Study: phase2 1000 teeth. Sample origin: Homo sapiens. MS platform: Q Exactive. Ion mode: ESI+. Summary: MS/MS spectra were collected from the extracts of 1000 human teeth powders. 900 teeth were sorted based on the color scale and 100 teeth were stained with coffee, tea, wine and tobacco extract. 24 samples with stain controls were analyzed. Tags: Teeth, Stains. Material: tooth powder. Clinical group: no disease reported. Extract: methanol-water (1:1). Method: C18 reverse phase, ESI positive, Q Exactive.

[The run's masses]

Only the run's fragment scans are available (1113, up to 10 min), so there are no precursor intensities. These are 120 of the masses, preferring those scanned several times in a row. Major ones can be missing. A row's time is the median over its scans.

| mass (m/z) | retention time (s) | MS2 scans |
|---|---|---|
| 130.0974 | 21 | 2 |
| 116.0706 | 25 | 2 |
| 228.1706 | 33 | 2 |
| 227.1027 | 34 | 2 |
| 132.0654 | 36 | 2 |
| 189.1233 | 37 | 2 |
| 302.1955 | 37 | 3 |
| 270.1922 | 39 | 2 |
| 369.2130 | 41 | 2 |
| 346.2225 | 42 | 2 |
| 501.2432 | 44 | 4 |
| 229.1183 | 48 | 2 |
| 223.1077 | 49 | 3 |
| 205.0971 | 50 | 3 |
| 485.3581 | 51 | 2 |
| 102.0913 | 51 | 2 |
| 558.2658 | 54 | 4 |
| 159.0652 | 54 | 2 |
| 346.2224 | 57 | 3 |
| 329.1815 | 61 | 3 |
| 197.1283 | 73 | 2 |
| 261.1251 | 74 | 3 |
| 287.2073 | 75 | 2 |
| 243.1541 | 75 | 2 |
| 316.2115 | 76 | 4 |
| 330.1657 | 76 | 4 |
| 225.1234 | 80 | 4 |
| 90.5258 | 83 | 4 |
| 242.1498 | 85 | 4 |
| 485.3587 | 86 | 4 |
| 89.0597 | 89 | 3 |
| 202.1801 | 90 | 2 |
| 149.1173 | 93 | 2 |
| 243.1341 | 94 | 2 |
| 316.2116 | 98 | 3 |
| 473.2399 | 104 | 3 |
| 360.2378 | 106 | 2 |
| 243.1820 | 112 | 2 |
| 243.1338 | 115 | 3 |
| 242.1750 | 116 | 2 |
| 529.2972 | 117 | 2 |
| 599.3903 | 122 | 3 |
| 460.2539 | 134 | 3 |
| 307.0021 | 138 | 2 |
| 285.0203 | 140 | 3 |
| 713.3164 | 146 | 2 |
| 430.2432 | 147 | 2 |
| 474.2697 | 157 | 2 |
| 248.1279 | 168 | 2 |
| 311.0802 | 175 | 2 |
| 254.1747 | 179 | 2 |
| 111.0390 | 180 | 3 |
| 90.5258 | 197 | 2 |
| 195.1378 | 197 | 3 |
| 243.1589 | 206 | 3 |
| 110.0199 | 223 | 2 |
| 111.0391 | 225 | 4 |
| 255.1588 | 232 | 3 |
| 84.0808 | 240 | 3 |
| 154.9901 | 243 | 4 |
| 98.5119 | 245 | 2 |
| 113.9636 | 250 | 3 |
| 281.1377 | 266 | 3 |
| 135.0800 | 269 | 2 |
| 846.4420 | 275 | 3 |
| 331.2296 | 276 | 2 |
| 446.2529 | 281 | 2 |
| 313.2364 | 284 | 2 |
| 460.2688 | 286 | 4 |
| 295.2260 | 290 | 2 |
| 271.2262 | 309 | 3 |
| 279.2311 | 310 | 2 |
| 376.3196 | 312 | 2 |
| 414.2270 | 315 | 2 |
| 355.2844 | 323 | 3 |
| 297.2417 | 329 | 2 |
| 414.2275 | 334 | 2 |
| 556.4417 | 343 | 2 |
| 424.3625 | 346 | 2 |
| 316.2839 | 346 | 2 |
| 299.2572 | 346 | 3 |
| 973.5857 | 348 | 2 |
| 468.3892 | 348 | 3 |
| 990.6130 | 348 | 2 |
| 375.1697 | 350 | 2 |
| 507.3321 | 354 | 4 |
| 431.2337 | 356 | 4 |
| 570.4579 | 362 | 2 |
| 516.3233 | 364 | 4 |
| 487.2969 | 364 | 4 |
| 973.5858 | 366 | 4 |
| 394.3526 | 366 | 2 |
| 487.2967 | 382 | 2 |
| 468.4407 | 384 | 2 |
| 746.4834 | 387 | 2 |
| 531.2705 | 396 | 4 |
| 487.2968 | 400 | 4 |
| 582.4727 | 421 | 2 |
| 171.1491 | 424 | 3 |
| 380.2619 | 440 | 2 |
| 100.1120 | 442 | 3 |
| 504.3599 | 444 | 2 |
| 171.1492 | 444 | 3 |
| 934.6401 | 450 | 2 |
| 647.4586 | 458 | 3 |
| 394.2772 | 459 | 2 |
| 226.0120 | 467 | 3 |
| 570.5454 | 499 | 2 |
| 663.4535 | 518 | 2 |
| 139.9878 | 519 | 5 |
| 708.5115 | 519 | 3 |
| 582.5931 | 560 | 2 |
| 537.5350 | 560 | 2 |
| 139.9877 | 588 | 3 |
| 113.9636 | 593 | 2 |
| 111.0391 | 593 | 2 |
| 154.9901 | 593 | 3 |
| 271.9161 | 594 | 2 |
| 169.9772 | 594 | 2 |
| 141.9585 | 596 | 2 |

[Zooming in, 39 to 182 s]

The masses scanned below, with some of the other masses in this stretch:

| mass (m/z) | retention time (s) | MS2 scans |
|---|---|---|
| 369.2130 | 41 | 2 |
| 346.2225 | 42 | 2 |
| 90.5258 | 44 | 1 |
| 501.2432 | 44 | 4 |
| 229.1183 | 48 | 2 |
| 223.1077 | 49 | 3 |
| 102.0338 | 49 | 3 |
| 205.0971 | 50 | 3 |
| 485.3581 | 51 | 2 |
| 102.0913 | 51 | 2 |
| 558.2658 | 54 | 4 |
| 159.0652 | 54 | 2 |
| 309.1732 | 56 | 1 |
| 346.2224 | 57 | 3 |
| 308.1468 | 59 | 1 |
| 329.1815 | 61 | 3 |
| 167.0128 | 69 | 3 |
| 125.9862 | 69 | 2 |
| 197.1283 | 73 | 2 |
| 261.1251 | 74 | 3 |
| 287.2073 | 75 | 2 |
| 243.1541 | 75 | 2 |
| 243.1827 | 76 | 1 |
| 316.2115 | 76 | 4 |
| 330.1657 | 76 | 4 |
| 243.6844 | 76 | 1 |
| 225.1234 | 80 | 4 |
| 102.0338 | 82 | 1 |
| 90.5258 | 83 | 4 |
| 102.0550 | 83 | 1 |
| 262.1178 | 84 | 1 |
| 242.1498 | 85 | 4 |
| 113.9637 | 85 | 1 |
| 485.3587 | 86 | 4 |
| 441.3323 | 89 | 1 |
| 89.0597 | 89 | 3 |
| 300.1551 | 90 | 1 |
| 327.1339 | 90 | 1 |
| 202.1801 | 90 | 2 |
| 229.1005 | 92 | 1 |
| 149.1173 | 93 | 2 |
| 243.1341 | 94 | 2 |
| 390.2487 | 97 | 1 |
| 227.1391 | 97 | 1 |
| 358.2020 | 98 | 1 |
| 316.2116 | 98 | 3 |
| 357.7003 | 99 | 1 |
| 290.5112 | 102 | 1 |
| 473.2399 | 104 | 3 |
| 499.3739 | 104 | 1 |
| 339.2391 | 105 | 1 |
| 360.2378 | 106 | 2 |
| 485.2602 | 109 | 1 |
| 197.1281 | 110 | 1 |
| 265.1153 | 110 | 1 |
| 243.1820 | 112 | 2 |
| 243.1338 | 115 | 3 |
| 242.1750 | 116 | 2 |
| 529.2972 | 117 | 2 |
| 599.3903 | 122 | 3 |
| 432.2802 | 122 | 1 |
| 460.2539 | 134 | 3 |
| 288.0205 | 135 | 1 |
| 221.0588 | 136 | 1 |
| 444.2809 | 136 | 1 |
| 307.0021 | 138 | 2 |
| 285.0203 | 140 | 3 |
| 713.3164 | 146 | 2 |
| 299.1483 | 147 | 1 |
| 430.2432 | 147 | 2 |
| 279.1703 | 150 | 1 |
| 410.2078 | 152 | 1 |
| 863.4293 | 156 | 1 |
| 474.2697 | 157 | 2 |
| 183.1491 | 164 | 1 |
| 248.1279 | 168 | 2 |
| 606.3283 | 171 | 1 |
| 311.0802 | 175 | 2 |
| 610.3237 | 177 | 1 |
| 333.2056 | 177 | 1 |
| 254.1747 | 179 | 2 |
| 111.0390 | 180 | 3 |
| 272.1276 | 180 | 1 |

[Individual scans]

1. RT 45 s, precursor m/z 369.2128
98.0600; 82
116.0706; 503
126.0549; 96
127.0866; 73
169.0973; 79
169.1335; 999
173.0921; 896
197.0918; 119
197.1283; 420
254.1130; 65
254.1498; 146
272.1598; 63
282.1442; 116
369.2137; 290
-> [M+H]+ of C17H28N4O5; probably Pro-Val-Gly-Pro, CC(C)C(NC(=O)C1CCCN1)C(=O)NCC(=O)N1CCCC1C(=O)O or a near isomer. Estimated probability 0.75. Likely class: Polypeptides.
Fragment ions: m/z 369.2137 precursor; m/z 282.1442 C13H20N3O4+ loss of C4H9NO; m/z 272.1598 C12H22N3O4+ loss of C5H7NO; m/z 254.1498 C12H20N3O3+ loss of C5H9NO2; m/z 254.1130 C11H16N3O4+ loss of C6H13NO; m/z 197.1283 C10H17N2O2+ loss of C7H12N2O3; m/z 197.0918 C9H13N2O3+ loss of C8H16N2O2; m/z 173.0921 C7H13N2O3+ loss of C10H16N2O2; m/z 169.1335 C9H17N2O+; m/z 169.0973 C8H13N2O2+; m/z 127.0866 C6H11N2O+; m/z 126.0549 C6H8NO2+; m/z 116.0706 C5H10NO2+; m/z 98.0600 C5H8NO+

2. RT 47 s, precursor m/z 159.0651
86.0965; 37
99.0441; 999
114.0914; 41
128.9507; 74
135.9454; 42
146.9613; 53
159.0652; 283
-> Best ion formula, uncertain: C7H11O4+. Estimated probability 0.53.
Fragment ions: m/z 159.0652 precursor; m/z 99.0441 C5H7O2+ loss of C2H4O2

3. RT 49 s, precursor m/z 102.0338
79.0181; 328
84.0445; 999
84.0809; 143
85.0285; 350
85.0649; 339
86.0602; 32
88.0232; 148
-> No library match. Formula: undetermined.

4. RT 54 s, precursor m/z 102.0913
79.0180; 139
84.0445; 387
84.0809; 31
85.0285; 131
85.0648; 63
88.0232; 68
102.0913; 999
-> Ion formula C5H12NO+; adduct and structure open.

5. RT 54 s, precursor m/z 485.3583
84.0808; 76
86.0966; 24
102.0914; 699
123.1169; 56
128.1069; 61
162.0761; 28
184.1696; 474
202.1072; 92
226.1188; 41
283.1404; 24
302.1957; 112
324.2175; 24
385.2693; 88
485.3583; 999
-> [M+H]+ of C26H48N2O6; best candidate, uncertain: CC1(C)CC(OC(=O)CCC(=O)OC2CC(C)(C)N(CCO)C(C)(C)C2)CC(C)(C)N1CCO. Estimated probability 0.69.
Ranked candidates for C26H48N2O6 [M+H]+: CC1(C)CC(OC(=O)CCC(=O)OC2CC(C)(C)N(CCO)C(C)(C)C2)CC(C)(C)N1CCO, p=69%; CCON1C(C)(C)CC(OC(=O)CCC(=O)OC2CC(C)(C)N(OCC)C(C)(C)C2)CC1(C)C, p=4%; other, p=27%
Fragment ions: m/z 485.3583 precursor; m/z 385.2693 C20H37N2O5+ loss of C6H12O; m/z 302.1957 C15H28NO5+ loss of C11H21NO; m/z 202.1072 C9H16NO4+; m/z 184.1696 C11H22NO+; m/z 162.0761 C6H12NO4+; m/z 128.1069 C7H14NO+; m/z 123.1169 C9H15+; m/z 102.0914 C5H12NO+; m/z 84.0808 C5H10N+

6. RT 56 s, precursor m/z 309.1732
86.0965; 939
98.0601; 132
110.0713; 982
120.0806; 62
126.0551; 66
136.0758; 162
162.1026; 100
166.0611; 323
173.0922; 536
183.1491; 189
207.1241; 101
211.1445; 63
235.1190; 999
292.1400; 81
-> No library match. Formula: undetermined. Fragments with one fitting formula: 136.0758 C8H10NO+, 120.0806 C8H10N+, 98.0601 C5H8NO+, 86.0965 C5H12N+. Possible markers: 136.0758 (tyrosine immonium), 86.0965 (leucine or isoleucine immonium).

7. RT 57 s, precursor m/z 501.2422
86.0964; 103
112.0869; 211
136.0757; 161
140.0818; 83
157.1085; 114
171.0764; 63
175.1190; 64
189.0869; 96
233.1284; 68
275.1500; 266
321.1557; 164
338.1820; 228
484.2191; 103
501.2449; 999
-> [M+H]+ of C24H32N6O6; probably Arg-Tyr-Tyr, NC(N)=NCCCC(N)C(=O)NC(Cc1ccc(O)cc1)C(=O)NC(Cc1ccc(O)cc1)C(=O)O or a near isomer. Estimated probability 0.72. Likely class: Polypeptides.
Fragment ions: m/z 501.2449 precursor; m/z 484.2191 C24H30N5O6+ loss of NH3; m/z 338.1820 C15H24N5O4+ loss of C9H9NO2; m/z 321.1557 C15H21N4O4+ loss of C9H12N2O2; m/z 233.1284 C13H17N2O2+; m/z 189.0869 C7H13N2O4+; m/z 175.1190 C6H15N4O2+; m/z 171.0764 C7H11N2O3+; m/z 157.1085 C6H13N4O+; m/z 140.0818 C6H10N3O+; m/z 136.0757 C8H10NO+; m/z 112.0869 C5H10N3+; m/z 86.0964 C5H12N+

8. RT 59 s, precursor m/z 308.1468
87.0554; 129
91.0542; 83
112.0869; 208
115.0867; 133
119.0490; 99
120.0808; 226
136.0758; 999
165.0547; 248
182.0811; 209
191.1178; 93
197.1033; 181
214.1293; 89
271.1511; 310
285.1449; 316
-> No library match. Formula: undetermined. Fragments with one fitting formula: 136.0758 C8H10NO+, 120.0808 C8H10N+, 115.0867 C5H11N2O+, 112.0869 C5H10N3+, 91.0542 C7H7+, 87.0554 C3H7N2O+. Possible markers: 136.0758 (tyrosine immonium), 120.0808 (phenylalanine immonium).

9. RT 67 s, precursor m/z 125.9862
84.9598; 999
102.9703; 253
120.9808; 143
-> Probably not a sample metabolite as such: calcium adduct ion, CaC3H4NO2+. Estimated probability 0.65.

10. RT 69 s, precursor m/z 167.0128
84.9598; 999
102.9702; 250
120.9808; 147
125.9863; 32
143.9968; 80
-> Reads as inorganic or metal-containing ion. Estimated probability 0.80.

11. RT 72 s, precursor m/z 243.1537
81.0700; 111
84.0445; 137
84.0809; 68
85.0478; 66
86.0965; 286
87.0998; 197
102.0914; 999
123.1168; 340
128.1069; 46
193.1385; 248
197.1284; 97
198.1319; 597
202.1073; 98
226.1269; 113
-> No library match. Formula: undetermined. Losses from the precursor: NH3 to 226.1269, CH3NO to 198.1319. Fragments with one fitting formula: 123.1168 C9H15+, 102.0914 C5H12NO+, 86.0965 C5H12N+, 84.0809 C5H10N+, 84.0445 C4H6NO+, 81.0700 C6H9+. Possible markers: 86.0965 (leucine or isoleucine immonium).

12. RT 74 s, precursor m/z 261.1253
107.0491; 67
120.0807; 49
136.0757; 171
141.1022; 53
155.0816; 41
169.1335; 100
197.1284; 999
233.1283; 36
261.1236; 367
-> C14H17N2O3+; most likely C14H16N2O3 as [M+H]+. No structure assigned.

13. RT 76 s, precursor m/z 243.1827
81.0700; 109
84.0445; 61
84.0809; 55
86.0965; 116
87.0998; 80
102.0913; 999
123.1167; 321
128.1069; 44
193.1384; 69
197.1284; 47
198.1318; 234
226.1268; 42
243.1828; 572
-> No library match. Formula: undetermined. Fragments with one fitting formula: 123.1167 C9H15+, 86.0965 C5H12N+, 84.0809 C5H10N+, 84.0445 C4H6NO+, 81.0700 C6H9+.

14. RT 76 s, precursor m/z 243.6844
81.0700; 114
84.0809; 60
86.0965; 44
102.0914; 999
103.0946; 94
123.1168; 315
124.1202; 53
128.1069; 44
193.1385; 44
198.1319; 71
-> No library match. Formula: undetermined.

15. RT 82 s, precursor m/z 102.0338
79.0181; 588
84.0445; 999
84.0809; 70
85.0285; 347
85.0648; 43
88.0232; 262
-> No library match. Formula: undetermined.

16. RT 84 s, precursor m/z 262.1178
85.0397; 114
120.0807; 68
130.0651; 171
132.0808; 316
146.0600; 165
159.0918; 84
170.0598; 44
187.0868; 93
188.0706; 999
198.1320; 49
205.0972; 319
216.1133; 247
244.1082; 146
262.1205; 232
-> [M+H]+ of C13H15N3O3; a weak lead is Glycyl-tryptophan, NCC(=O)NC(Cc1c[nH]c2ccccc12)C(=O)O or something close to it. Estimated probability 0.68. Likely class: Carboxylic acids and derivatives.
Fragment ions: m/z 262.1205 precursor; m/z 244.1082 C13H14N3O2+ loss of H2O; m/z 216.1133 C12H14N3O+ loss of CH2O2; m/z 205.0972 C11H13N2O2+ loss of C2H3NO; m/z 188.0706 C11H10NO2+ loss of C2H6N2O; m/z 187.0868 C11H11N2O+ loss of C2H5NO2; m/z 170.0598 C11H8NO+ loss of C2H8N2O2; m/z 159.0918 C10H11N2+ loss of C3H5NO3; m/z 146.0600 C9H8NO+ loss of C4H8N2O2; m/z 132.0808 C9H10N+ loss of C4H6N2O3; m/z 130.0651 C9H8N+ loss of C4H8N2O3; m/z 120.0807 C8H10N+ loss of C5H6N2O3; m/z 85.0397 C3H5N2O+ loss of C10H11NO2

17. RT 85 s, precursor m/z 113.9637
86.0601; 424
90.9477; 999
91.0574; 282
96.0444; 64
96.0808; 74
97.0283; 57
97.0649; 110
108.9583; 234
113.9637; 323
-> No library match. Formula: undetermined.

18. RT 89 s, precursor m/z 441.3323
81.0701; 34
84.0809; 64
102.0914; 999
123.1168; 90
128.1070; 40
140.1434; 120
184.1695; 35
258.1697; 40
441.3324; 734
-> C24H45N2O5+; most likely C24H44N2O5 as [M+H]+. No structure assigned. Estimated probability 0.89. Likely class: Piperidines.
Ranked candidates for C24H44N2O5 [M+H]+: CC1(C)CC(OC(=O)CCC(=O)OC2CC(C)(C)N(CCO)C(C)(C)C2)CC(C)(C)N1 (in silico), p=16%; other, p=84%
Fragment ions: m/z 441.3324 precursor; m/z 140.1434 C9H18N+; m/z 123.1168 C9H15+; m/z 102.0914 C5H12NO+; m/z 84.0809 C5H10N+

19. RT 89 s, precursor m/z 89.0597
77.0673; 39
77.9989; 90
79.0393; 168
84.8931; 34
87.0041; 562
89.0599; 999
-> Best ion formula, uncertain: C4H9O2+. A better scan would help confirm this.

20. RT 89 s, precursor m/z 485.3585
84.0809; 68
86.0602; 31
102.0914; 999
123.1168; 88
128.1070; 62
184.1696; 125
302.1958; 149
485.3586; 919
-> Likely CC1(C)CC(OC(=O)CCC(=O)OC2CC(C)(C)N(CCO)C(C)(C)C2)CC(C)(C)N1CCO (C26H48N2O6, [M+H]+). Estimated probability 0.72. Likely class: Piperidines.
Ranked candidates for C26H48N2O6 [M+H]+: CC1(C)CC(OC(=O)CCC(=O)OC2CC(C)(C)N(CCO)C(C)(C)C2)CC(C)(C)N1CCO, p=72%; CCON1C(C)(C)CC(OC(=O)CCC(=O)OC2CC(C)(C)N(OCC)C(C)(C)C2)CC1(C)C, p=4%; other, p=24%
Fragment ions: m/z 485.3586 precursor; m/z 302.1958 C15H28NO5+ loss of C11H21NO; m/z 184.1696 C11H22NO+; m/z 128.1070 C7H14NO+; m/z 123.1168 C9H15+; m/z 102.0914 C5H12NO+; m/z 84.0809 C5H10N+ tetrahydropyridinium (piperidine type)

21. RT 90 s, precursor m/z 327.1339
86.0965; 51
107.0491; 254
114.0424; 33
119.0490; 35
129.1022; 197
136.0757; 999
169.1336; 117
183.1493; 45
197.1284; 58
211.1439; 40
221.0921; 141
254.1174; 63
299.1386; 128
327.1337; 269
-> [M+H]+ of C18H18N2O4; probably O=C1NC(Cc2ccc(O)cc2)C(=O)NC1Cc1ccc(O)cc1 or a near isomer. Estimated probability 0.79. Likely class: Carboxylic acids and derivatives.
Fragment ions: m/z 327.1337 precursor; m/z 299.1386 C17H19N2O3+ loss of CO; m/z 254.1174 C16H16NO2+ loss of C2H3NO2; m/z 221.0921 C11H13N2O3+ loss of C7H6O; m/z 136.0757 C8H10NO+ loss of C10H9NO3; m/z 129.1022 C6H13N2O+ loss of C12H6O3; m/z 107.0491 C7H7O+; m/z 86.0965 C5H12N+

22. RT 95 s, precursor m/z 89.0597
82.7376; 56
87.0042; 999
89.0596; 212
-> Best ion formula, uncertain: C4H9O2+. A better scan would help confirm this.

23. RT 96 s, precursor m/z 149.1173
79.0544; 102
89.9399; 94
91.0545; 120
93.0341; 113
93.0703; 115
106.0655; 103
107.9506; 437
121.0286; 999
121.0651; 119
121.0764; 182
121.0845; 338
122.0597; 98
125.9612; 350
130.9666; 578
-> Ion formula C7H17O3+; adduct and structure open. A better scan would help confirm this.

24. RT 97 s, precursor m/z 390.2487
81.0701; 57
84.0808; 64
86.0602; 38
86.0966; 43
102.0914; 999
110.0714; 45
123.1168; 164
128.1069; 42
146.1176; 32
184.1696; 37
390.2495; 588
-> C19H36NO7+; most likely C19H35NO7 as [M+H]+. No structure assigned. Estimated probability 0.70.
Fragment ions: m/z 390.2495 precursor; m/z 128.1069 C7H14NO+; m/z 123.1168 C9H15+; m/z 102.0914 C5H12NO+; m/z 86.0966 C5H12N+; m/z 84.0808 C5H10N+; m/z 81.0701 C6H9+

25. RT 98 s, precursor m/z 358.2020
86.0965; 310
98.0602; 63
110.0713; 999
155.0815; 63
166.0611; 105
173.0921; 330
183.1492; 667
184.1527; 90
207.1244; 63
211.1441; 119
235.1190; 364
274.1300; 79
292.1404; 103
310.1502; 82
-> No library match. Formula: undetermined. Fragments with one fitting formula: 98.0602 C5H8NO+, 86.0965 C5H12N+. Possible markers: 86.0965 (leucine or isoleucine immonium).

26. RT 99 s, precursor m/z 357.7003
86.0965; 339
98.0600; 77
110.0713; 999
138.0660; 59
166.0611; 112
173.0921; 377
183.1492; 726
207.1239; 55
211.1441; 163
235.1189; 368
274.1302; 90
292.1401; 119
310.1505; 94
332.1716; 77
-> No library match. Formula: undetermined. Fragments with one fitting formula: 138.0660 C6H8N3O+, 86.0965 C5H12N+. Possible markers: 86.0965 (leucine or isoleucine immonium).

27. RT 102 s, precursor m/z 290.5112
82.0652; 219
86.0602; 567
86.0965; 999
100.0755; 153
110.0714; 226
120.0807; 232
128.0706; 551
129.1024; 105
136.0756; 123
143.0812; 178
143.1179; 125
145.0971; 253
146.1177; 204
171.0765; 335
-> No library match. Formula: undetermined. Fragments with one fitting formula: 86.0965 C5H12N+, 86.0602 C4H8NO+, 82.0652 C5H8N+. Possible markers: 86.0965 (leucine or isoleucine immonium).

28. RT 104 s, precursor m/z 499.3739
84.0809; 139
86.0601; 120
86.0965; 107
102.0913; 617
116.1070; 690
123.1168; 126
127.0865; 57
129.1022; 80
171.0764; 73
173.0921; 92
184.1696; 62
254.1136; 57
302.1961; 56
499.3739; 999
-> Best ion formula, uncertain: C27H51N2O6+. Estimated probability 0.56.
Fragment ions: m/z 499.3739 precursor; m/z 302.1961 C15H28NO5+ loss of C12H23NO; m/z 184.1696 C11H22NO+; m/z 173.0921 C7H13N2O3+; m/z 171.0764 C7H11N2O3+; m/z 129.1022 C6H13N2O+; m/z 127.0865 C6H11N2O+; m/z 123.1168 C9H15+; m/z 116.1070 C6H14NO+; m/z 102.0913 C5H12NO+; m/z 86.0965 C5H12N+; m/z 86.0601 C4H8NO+; m/z 84.0809 C5H10N+

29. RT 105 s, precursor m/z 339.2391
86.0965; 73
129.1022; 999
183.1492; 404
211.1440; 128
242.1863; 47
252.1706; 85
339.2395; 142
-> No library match. Ranked ion formulas (unconfirmed): C17H31N4O3+, score 0.88. Top candidate: [M+H]+ of C17H30N4O3. If C17H31N4O3+: assigned ions: 252.1706 C13H22N3O2+, 242.1863 C12H24N3O2+, 211.1440 C11H19N2O2+, 183.1492 C10H19N2O+, 129.1022 C6H13N2O+, 86.0965 C5H12N+.

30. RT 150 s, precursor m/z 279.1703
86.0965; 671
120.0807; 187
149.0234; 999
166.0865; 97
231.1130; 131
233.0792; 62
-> C15H23N2O3+; most likely C15H22N2O3 as [M+H]+. No structure assigned. Estimated probability 0.96. Likely class: Carboxylic acids and derivatives.
Ranked candidates for C15H22N2O3 [M+H]+: H-Ile-Phe, CCC(C)C(N)C(=O)NC(Cc1ccccc1)C(=O)O, p=17%; H-Leu-Phe-OH, CC(C)CC(N)C(=O)NC(Cc1ccccc1)C(=O)O, p=6%; other, p=77%
Fragment ions: m/z 231.1130 C13H15N2O2+; m/z 166.0865 C9H12NO2+ loss of C6H11NO; m/z 149.0234 C8H5O3+ loss of C7H18N2; m/z 120.0807 C8H10N+ loss of C7H13NO3; m/z 86.0965 C5H12N+ loss of C10H11NO3

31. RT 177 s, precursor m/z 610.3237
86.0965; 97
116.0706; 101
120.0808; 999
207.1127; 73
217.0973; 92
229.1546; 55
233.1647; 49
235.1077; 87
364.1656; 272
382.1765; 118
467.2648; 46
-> C32H44N5O7+; most likely C32H43N5O7 as [M+H]+. No structure assigned. Estimated probability 0.98. Likely class: Polypeptides.
Ranked candidates for C32H43N5O7 [M+H]+: CC(C)CC(NC(=O)C(Cc1ccccc1)NC(=O)C(CO)NC(=O)C(N)Cc1ccccc1)C(=O)N1CCCC1C(=O)O (in silico), p=14%; CCC(C)C(NC(=O)C(Cc1ccccc1)NC(=O)C(CO)NC(=O)C(N)Cc1ccccc1)C(=O)N1CCCC1C(=O)O (in silico), p=10%; other, p=76%
Fragment ions: m/z 467.2648 C26H35N4O4+ loss of C6H9NO3; m/z 382.1765 C21H24N3O4+; m/z 364.1656 C21H22N3O3+; m/z 235.1077 C12H15N2O3+; m/z 233.1647 C14H21N2O+; m/z 229.1546 C11H21N2O3+; m/z 217.0973 C12H13N2O2+; m/z 207.1127 C11H15N2O2+; m/z 120.0808 C8H10N+; m/z 116.0706 C5H10NO2+; m/z 86.0965 C5H12N+

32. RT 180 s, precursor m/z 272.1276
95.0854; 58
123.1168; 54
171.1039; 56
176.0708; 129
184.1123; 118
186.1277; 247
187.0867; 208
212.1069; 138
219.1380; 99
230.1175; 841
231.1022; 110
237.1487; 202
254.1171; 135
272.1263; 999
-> Ion formula C16H18NO3+; adduct and structure open. Estimated probability 1.00.
Fragment ions: m/z 272.1263 precursor; m/z 254.1171 C16H16NO2+ loss of H2O; m/z 231.1022 C14H15O3+ loss of C2H3N; m/z 230.1175 C14H16NO2+ loss of C2H2O; m/z 212.1069 C14H14NO+ loss of C2H4O2; m/z 186.1277 C13H16N+ loss of C3H2O3; m/z 184.1123 C13H14N+ loss of C3H4O3; m/z 176.0708 C10H10NO2+ loss of C6H8O; m/z 95.0854 C7H11+ loss of C9H7NO3

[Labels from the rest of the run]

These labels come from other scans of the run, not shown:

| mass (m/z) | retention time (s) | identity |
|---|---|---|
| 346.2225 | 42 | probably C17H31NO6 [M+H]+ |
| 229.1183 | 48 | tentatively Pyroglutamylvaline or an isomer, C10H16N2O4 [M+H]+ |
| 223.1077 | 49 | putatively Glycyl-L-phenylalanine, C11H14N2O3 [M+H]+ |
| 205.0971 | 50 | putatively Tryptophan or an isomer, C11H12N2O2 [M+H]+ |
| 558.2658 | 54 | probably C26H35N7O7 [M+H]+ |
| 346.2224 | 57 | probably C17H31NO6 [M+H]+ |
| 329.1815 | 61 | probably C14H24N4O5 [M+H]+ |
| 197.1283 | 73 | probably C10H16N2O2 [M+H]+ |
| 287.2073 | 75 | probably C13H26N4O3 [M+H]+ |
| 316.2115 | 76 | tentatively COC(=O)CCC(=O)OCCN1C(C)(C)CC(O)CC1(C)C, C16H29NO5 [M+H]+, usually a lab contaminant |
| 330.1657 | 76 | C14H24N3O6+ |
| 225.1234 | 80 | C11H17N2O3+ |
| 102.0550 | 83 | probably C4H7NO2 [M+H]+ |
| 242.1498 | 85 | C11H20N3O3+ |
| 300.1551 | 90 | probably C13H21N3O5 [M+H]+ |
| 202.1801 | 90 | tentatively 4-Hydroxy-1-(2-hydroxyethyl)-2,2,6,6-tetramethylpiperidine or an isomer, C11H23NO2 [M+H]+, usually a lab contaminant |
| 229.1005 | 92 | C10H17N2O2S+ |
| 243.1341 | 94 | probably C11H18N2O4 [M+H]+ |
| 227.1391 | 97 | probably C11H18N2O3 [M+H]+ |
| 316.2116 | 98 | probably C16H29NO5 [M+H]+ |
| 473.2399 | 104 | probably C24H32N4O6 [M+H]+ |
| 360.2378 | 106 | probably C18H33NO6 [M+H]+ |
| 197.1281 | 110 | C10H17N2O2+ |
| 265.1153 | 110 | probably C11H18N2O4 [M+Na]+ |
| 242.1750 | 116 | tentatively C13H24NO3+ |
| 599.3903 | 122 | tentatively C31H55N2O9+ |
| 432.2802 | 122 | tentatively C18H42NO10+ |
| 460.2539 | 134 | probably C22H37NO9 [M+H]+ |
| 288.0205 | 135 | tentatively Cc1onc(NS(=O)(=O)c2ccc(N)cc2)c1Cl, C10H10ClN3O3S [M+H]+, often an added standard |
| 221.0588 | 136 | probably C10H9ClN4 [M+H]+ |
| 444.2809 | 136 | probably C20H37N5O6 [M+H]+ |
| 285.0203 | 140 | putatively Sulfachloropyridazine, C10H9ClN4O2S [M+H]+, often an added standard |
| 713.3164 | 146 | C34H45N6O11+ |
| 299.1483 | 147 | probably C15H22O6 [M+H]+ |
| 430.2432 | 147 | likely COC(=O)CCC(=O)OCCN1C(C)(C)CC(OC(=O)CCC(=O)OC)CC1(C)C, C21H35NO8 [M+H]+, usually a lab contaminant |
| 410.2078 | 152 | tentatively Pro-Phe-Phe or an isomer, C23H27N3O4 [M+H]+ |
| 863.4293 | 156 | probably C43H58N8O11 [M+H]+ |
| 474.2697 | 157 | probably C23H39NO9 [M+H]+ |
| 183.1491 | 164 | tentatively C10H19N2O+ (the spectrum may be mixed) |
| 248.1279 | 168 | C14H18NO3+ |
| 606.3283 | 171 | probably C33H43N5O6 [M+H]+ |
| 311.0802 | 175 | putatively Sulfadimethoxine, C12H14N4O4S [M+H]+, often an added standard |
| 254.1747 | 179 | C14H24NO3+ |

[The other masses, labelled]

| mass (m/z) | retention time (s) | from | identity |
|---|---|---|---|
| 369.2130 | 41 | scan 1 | likely Pro-Val-Gly-Pro or an isomer, C17H28N4O5 [M+H]+ |
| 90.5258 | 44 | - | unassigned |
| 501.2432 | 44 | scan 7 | likely Arg-Tyr-Tyr or an isomer, C24H32N6O6 [M+H]+ |
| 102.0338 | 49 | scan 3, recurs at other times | unassigned (perhaps background, or a peak's tail) |
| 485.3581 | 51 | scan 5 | tentatively CC1(C)CC(OC(=O)CCC(=O)OC2CC(C)(C)N(CCO)C(C)(C)C2)CC(C)(C)N1CCO, C26H48N2O6 [M+H]+, usually a lab contaminant |
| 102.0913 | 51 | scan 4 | probably C5H12NO+ |
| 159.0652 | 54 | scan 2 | tentatively C7H11O4+ |
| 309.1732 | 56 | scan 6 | unassigned |
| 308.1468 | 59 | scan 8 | unassigned |
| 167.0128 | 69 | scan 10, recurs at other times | probably an inorganic or metal-containing ion (perhaps background, or a peak's tail) |
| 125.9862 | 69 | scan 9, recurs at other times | probably a calcium adduct ion (perhaps background, or a peak's tail) |
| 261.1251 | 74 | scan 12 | probably C14H16N2O3 [M+H]+ |
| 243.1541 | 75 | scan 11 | unassigned |
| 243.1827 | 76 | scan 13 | unassigned |
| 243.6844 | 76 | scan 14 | unassigned |
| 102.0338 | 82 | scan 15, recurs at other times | unassigned (perhaps background, or a peak's tail) |
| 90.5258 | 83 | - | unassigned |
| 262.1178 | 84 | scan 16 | tentatively Glycyl-tryptophan or an isomer, C13H15N3O3 [M+H]+ |
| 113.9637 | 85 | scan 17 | unassigned |
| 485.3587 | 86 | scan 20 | likely CC1(C)CC(OC(=O)CCC(=O)OC2CC(C)(C)N(CCO)C(C)(C)C2)CC(C)(C)N1CCO, C26H48N2O6 [M+H]+, usually a lab contaminant |
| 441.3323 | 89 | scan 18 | probably C24H44N2O5 [M+H]+ |
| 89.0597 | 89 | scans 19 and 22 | tentatively C4H9O2+ |
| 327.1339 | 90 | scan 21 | likely O=C1NC(Cc2ccc(O)cc2)C(=O)NC1Cc1ccc(O)cc1 or an isomer, C18H18N2O4 [M+H]+ |
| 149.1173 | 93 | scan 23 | probably C7H17O3+ |
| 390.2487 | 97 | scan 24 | probably C19H35NO7 [M+H]+ |
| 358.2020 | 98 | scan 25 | unassigned |
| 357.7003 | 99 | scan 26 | unassigned |
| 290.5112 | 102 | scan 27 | unassigned |
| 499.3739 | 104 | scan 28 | tentatively C27H51N2O6+ |
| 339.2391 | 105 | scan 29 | unassigned |
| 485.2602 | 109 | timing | probably [2M+H]+ of the molecule that gives 265.1153 (C11H18N2O4) |
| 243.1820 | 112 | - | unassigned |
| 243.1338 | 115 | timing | probably [M+H]+ of the molecule that gives 265.1153 (C11H18N2O4) |
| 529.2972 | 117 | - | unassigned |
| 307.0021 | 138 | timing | probably [M+Na]+ of the molecule that gives 285.0203 (putatively Sulfachloropyridazine), often an added standard |
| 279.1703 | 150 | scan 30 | probably C15H22N2O3 [M+H]+ |
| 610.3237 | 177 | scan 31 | probably C32H43N5O7 [M+H]+ |
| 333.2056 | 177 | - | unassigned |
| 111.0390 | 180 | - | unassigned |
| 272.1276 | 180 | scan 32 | C16H18NO3+ |

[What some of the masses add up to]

- At 110 s, 3 masses probably come from one molecule, C11H18N2O4: 265.1153 [M+Na]+, 243.1338 [M+H]+ and 485.2602 [2M+H]+.
- At 140 s, 2 masses probably come from one molecule, putatively Sulfachloropyridazine (C10H9ClN4O2S), often an added standard: 285.0203 [M+H]+ and 307.0021 [M+Na]+.